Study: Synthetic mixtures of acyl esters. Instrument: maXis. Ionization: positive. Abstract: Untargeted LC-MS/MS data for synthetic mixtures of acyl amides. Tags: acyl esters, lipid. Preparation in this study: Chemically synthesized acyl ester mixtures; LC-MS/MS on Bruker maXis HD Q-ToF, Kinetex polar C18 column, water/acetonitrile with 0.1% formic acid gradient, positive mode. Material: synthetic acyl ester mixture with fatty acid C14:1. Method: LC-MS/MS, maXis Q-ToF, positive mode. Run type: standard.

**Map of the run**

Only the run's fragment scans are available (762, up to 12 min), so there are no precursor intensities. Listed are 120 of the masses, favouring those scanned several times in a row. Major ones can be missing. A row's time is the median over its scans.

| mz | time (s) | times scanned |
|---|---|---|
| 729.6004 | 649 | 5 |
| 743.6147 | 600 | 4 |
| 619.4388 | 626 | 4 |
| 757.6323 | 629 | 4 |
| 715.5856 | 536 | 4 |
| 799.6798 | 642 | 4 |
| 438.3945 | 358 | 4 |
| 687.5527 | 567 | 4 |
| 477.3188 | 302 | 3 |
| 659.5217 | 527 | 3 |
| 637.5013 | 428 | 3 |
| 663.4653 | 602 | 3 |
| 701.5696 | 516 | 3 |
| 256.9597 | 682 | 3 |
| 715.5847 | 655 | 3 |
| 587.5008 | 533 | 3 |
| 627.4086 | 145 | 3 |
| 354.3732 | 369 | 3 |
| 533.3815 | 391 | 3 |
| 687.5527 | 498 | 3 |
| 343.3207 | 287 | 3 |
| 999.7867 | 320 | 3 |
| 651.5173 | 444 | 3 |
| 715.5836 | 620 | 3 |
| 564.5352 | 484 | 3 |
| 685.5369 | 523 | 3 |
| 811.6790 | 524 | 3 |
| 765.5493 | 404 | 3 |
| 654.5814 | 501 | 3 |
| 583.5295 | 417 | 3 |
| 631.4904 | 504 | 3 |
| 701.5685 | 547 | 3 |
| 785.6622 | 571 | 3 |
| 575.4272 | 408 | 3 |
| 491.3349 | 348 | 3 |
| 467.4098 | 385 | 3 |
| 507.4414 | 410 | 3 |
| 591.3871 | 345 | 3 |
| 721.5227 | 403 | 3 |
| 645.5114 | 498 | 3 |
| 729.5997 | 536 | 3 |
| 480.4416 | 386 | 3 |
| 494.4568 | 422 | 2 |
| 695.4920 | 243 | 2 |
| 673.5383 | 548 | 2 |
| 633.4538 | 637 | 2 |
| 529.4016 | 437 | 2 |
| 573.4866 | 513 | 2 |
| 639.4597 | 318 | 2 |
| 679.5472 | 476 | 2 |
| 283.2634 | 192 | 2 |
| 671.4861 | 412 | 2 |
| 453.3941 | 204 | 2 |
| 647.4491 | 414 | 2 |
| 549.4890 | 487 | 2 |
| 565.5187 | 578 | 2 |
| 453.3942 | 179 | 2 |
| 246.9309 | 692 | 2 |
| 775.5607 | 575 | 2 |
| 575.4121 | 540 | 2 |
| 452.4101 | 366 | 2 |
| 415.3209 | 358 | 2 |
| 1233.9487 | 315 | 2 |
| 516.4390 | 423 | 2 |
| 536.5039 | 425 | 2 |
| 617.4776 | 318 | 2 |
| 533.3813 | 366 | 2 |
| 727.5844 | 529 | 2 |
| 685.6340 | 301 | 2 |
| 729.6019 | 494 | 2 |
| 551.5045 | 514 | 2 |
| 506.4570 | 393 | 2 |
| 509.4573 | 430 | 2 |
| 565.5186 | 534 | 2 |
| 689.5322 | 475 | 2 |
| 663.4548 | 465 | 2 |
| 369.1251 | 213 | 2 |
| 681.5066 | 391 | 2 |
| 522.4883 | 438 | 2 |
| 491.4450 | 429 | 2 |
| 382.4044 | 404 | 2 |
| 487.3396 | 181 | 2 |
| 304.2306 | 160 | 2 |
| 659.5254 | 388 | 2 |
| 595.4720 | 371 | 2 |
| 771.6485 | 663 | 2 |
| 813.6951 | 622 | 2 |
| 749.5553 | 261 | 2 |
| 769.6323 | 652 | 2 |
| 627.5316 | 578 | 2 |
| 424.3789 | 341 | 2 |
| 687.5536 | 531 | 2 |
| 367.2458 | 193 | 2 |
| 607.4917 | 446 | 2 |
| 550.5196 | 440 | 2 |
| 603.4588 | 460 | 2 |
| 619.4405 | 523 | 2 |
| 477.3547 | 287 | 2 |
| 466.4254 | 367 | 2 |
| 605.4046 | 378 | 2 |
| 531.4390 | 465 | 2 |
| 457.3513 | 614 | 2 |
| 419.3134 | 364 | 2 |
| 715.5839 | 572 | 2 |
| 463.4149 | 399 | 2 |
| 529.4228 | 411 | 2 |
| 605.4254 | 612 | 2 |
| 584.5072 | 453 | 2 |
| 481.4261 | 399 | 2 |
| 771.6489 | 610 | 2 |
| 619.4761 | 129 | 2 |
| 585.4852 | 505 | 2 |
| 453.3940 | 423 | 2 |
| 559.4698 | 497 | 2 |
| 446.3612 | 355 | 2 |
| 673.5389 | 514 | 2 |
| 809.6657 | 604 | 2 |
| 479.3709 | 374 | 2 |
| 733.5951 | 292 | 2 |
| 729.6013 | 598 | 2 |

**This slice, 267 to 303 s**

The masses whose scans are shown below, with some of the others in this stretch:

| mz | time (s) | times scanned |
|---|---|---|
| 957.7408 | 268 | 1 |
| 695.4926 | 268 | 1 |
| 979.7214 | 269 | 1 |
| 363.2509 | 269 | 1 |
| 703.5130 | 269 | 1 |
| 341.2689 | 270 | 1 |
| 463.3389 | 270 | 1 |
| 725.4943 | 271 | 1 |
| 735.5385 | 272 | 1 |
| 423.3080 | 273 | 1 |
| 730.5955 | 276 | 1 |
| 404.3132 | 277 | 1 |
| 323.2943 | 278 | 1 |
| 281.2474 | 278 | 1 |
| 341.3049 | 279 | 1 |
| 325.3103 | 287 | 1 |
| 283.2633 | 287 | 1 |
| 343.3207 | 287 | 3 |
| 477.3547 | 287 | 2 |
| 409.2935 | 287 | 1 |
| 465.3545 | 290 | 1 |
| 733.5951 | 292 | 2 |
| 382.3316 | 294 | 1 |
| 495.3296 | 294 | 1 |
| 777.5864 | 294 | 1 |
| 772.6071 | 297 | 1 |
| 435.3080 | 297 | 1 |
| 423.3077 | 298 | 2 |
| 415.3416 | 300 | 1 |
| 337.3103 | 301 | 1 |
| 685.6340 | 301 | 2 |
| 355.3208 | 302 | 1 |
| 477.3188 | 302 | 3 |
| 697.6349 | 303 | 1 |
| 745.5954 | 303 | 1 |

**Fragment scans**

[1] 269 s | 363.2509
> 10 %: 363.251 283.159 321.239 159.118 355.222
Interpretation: Tentative composition C20H36NaO4+. This ion alone may not settle the call.

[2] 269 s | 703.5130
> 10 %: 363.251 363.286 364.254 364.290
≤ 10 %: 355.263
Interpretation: [2M+Na]+ of C20H36O4; probably 3-[(Z)-tetradec-9-enoyl]oxyhexanoic acid, CCCCC=CCCCCCCCC(=O)OC(CCC)CC(=O)O or a near isomer. Likely class: Fatty Acyls. This ion alone may not settle the call.
Assigned peaks:
363.286 = C21H40NaO3+
355.263 = C24H35O2+

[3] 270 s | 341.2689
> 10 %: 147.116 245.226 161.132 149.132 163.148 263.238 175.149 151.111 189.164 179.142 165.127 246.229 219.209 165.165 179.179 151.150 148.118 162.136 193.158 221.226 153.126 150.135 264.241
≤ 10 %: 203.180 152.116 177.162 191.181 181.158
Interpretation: Elutes with scan 2, and together they fit one molecule, C20H36O4, as [2M+Na]+ there and [M+H]+ here. The ion is then C20H37O4+.
Assigned peaks:
245.226 = C18H29+
221.226 = C16H29+ (loss of C4H8O4)
219.209 = C16H27+ (loss of C4H10O4)
193.158 = C13H21O+ (loss of C7H16O3)
181.158 = C12H21O+ (loss of C8H16O3)
179.179 = C13H23+ (loss of C7H14O4)
179.142 = C12H19O+ (loss of C8H18O3)
165.127 = C11H17O+ (loss of C9H20O3)
163.148 = C12H19+ (loss of C8H18O4)
161.132 = C12H17+
151.111 = C10H15O+ (loss of C10H22O3)
149.132 = C11H17+ (loss of C9H20O4)
147.116 = C11H15+

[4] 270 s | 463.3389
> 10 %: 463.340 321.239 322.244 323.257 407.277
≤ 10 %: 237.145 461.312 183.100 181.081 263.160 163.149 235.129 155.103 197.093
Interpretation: Tentative composition C26H48NaO5+. This scan alone may not settle the call.
Assigned peaks:
463.340 = precursor
407.277 = C22H40NaO5+ (loss of C4H8)
323.257 = C20H35O3+ (loss of C6H13NaO2)
321.239 = C18H34NaO3+ (loss of C8H14O2)
263.160 = C14H24NaO3+
237.145 = C12H22NaO3+
235.129 = C12H20NaO3+
183.100 = C8H16NaO3+
163.149 = C12H19+
155.103 = C7H16NaO2+

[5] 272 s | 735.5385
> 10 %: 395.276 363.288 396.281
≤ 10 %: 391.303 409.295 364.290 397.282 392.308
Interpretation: Formula: undetermined. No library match.

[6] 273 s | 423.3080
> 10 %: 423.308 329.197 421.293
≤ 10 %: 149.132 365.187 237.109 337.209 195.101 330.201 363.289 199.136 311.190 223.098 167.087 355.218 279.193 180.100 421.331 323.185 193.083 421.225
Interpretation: Tentative composition C23H44NaO5+. This scan alone may not settle the call.

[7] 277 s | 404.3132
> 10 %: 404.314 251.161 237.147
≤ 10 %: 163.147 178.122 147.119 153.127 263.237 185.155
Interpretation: Tentative composition C23H43NNaO3+. This ion alone may not settle the call.
Assigned peaks:
404.314 = precursor
263.237 = C18H31O+ (loss of C5H12NNaO2)
251.161 = C13H24NaO3+ (loss of C10H19N)
237.147 = C12H22NaO3+ (loss of C11H21N)
178.122 = C11H16NO+
163.147 = C12H19+
153.127 = C10H17O+

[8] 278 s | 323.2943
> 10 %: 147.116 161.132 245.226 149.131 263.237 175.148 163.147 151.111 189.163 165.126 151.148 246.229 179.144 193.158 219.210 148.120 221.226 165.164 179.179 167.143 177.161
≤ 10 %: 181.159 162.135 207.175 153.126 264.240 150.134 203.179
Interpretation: Tentatively the lipid FA 18:2 ester of isopropanol (C21H38O2, [M+H]+).
Assigned peaks:
263.237 = C18H31O+ (loss of C3H8O)
245.226 = C18H29+
221.226 = C16H29+ (loss of C5H10O2)
219.210 = C16H27+ (loss of C5H12O2)
207.175 = C14H23O+ (loss of C7H16O)
193.158 = C13H21O+ (loss of C8H18O)
181.159 = C12H21O+ (loss of C9H18O)
179.179 = C13H23+ (loss of C8H16O2)
175.148 = C13H19+
167.143 = C11H19O+ (loss of C10H20O)
165.164 = C12H21+ (loss of C9H18O2)
163.147 = C12H19+ (loss of C9H20O2)
161.132 = C12H17+
153.126 = C10H17O+ (loss of C11H22O)
151.148 = C11H19+ (loss of C10H20O2)
151.111 = C10H15O+ (loss of C11H24O)
149.131 = C11H17+ (loss of C10H22O2)
147.116 = C11H15+

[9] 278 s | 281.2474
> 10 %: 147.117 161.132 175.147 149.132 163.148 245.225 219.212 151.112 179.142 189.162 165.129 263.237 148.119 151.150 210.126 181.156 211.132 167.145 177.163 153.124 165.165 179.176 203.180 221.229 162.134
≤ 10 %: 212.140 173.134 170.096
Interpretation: Tentative composition C18H33O2+. Possibly formed in the source.

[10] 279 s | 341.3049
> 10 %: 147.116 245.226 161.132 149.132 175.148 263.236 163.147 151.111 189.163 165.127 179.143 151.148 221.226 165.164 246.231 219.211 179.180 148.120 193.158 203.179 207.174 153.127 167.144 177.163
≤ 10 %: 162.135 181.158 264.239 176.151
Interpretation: Likely formula C21H40O3 ([M+H]+, ion C21H41O3+). Likely class: Fatty Acyls.
Structure candidates for C21H40O3 [M+H]+, most likely first:
10% 12-propan-2-yloxyoctadec-9-enoic acid, CCCCCCC(CC=CCCCCCCCC(=O)O)OC(C)C
90% none of these
Assigned peaks:
263.236 = C18H31O+
245.226 = C18H29+
221.226 = C16H29+ (loss of C5H12O3)
181.158 = C12H21O+ (loss of C9H20O2)
179.180 = C13H23+ (loss of C8H18O3)
179.143 = C12H19O+
177.163 = C13H21+
175.148 = C13H19+
165.164 = C12H21+ (loss of C9H20O3)
165.127 = C11H17O+
163.147 = C12H19+
161.132 = C12H17+
153.127 = C10H17O+ (loss of C11H24O2)
151.148 = C11H19+ (loss of C10H22O3)
151.111 = C10H15O+
149.132 = C11H17+
147.116 = C11H15+

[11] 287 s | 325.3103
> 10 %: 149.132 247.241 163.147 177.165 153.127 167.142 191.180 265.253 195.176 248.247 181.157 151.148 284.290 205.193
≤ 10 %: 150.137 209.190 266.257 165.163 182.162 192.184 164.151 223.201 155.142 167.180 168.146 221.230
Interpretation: Likely formula C21H40O2 ([M+H]+, ion C21H41O2+). This scan alone may not settle the call.
Assigned peaks:
247.241 = C18H31+
209.190 = C14H25O+ (loss of C7H16O)
167.142 = C11H19O+ (loss of C10H22O)
165.163 = C12H21+ (loss of C9H20O2)
163.147 = C12H19+
155.142 = C10H19O+ (loss of C11H22O)
153.127 = C10H17O+ (loss of C11H24O)
151.148 = C11H19+ (loss of C10H22O2)
149.132 = C11H17+

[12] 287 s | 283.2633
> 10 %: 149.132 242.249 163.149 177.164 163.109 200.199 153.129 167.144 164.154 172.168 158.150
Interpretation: Likely formula C18H34O2 ([M+H]+, ion C18H35O2+). Some main peaks are unassigned, so the spectrum may be mixed.

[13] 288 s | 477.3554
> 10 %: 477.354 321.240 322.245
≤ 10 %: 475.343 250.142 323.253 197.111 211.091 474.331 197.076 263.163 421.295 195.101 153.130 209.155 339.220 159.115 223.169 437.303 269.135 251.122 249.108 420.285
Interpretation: Tentative composition C29H49O5+. This scan alone may not settle the call.

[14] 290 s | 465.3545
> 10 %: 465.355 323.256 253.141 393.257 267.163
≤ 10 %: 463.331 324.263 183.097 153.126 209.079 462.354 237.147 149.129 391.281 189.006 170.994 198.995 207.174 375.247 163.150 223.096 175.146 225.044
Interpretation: Tentative composition C26H50NaO5+. This ion alone may not settle the call.
Assigned peaks:
465.355 = precursor
391.281 = C22H40NaO4+ (loss of C4H10O)
323.256 = C18H36NaO3+ (loss of C8H14O2)
253.141 = C12H22NaO4+
209.079 = C9H14NaO4+
207.174 = C14H23O+
153.126 = C10H17O+

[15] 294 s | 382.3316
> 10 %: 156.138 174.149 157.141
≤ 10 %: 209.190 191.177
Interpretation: Composition C23H44NO3+; not identified further.
Assigned peaks:
209.190 = C14H25O+ (loss of C9H19NO2)
156.138 = C9H18NO+

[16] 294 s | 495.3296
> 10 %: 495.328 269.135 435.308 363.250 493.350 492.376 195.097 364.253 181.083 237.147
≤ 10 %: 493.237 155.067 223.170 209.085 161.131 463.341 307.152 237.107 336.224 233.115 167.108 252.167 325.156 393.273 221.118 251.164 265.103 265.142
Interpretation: Tentative composition C26H48NaO7+.

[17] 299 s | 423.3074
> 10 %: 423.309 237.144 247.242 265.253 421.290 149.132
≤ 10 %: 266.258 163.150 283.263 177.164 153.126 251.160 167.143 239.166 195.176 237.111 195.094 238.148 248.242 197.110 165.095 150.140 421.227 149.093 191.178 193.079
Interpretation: Small ions: 167.143 C11H19O+, 149.132 C11H17+. Formula: undetermined. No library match.

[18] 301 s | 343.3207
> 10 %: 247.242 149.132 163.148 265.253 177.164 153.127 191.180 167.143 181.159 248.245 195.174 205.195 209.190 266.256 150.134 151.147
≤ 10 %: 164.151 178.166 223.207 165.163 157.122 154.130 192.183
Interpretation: Likely formula C21H42O3 ([M+H]+, ion C21H43O3+). Likely class: Fatty Acyls.
Assigned peaks:
265.253 = C18H33O+
247.242 = C18H31+
181.159 = C12H21O+
177.164 = C13H21+
167.143 = C11H19O+
165.163 = C12H21+
163.148 = C12H19+
157.122 = C9H17O2+ (loss of C12H26O)
153.127 = C10H17O+
151.147 = C11H19+
149.132 = C11H17+

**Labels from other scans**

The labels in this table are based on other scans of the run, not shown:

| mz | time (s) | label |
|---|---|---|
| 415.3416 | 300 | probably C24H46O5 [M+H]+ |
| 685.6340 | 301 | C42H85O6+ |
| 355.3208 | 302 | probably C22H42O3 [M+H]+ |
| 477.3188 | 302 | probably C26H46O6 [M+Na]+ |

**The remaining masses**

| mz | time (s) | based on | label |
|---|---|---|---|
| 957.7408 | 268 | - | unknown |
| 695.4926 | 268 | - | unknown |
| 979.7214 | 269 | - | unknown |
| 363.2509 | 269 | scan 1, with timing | probably [M+Na]+ of the molecule that gives 703.5130 (likely 3-[(Z)-tetradec-9-enoyl]oxyhexanoic acid or an isomer) |
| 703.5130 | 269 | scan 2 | likely 3-[(Z)-tetradec-9-enoyl]oxyhexanoic acid or an isomer, C20H36O4 [2M+Na]+ |
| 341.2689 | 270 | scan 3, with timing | probably [M+H]+ of the molecule that gives 703.5130 (likely 3-[(Z)-tetradec-9-enoyl]oxyhexanoic acid or an isomer) |
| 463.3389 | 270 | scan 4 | tentatively C26H48NaO5+ |
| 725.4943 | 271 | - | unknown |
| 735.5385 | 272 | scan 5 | unknown |
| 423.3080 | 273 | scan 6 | tentatively C23H44NaO5+ |
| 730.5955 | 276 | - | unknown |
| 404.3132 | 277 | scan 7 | tentatively C23H43NNaO3+ |
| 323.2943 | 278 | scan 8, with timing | tentatively FA 18:2 ester of isopropanol, C21H38O2 [M+H]+, though it may just be [M+H-H2O]+ of the molecule that gives 341.3049 (C21H40O3) |
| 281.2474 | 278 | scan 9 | tentatively C18H33O2+ |
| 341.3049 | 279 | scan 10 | probably C21H40O3 [M+H]+ |
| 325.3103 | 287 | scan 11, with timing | probably [M+H-H2O]+ of the molecule that gives 343.3207 (C21H42O3) |
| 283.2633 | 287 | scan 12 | probably C18H34O2 [M+H]+ (the spectrum may be mixed) |
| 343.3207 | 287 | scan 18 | probably C21H42O3 [M+H]+ |
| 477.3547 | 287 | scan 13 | tentatively C29H49O5+ |
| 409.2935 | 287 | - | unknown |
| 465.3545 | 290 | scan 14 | tentatively C26H50NaO5+ |
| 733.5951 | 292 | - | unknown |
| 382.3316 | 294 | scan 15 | C23H44NO3+ |
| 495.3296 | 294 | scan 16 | tentatively C26H48NaO7+ |
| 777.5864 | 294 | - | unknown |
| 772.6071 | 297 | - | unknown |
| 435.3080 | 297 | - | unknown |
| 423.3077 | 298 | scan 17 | unknown |
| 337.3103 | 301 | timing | probably [M+H-H2O]+ of the molecule that gives 355.3208 (C22H42O3) |
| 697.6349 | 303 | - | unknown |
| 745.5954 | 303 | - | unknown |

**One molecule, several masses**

- At 269 s, 3 masses probably come from one molecule, likely 3-[(Z)-tetradec-9-enoyl]oxyhexanoic acid or an isomer (C20H36O4): 703.5130 [2M+Na]+, 341.2689 [M+H]+ and 363.2509 [M+Na]+.
- At 287 s, 2 masses probably come from one molecule, C21H42O3: 343.3207 [M+H]+ and 325.3103 [M+H-H2O]+.
- At 302 s, 2 masses probably come from one molecule, C22H42O3: 355.3208 [M+H]+ and 337.3103 [M+H-H2O]+.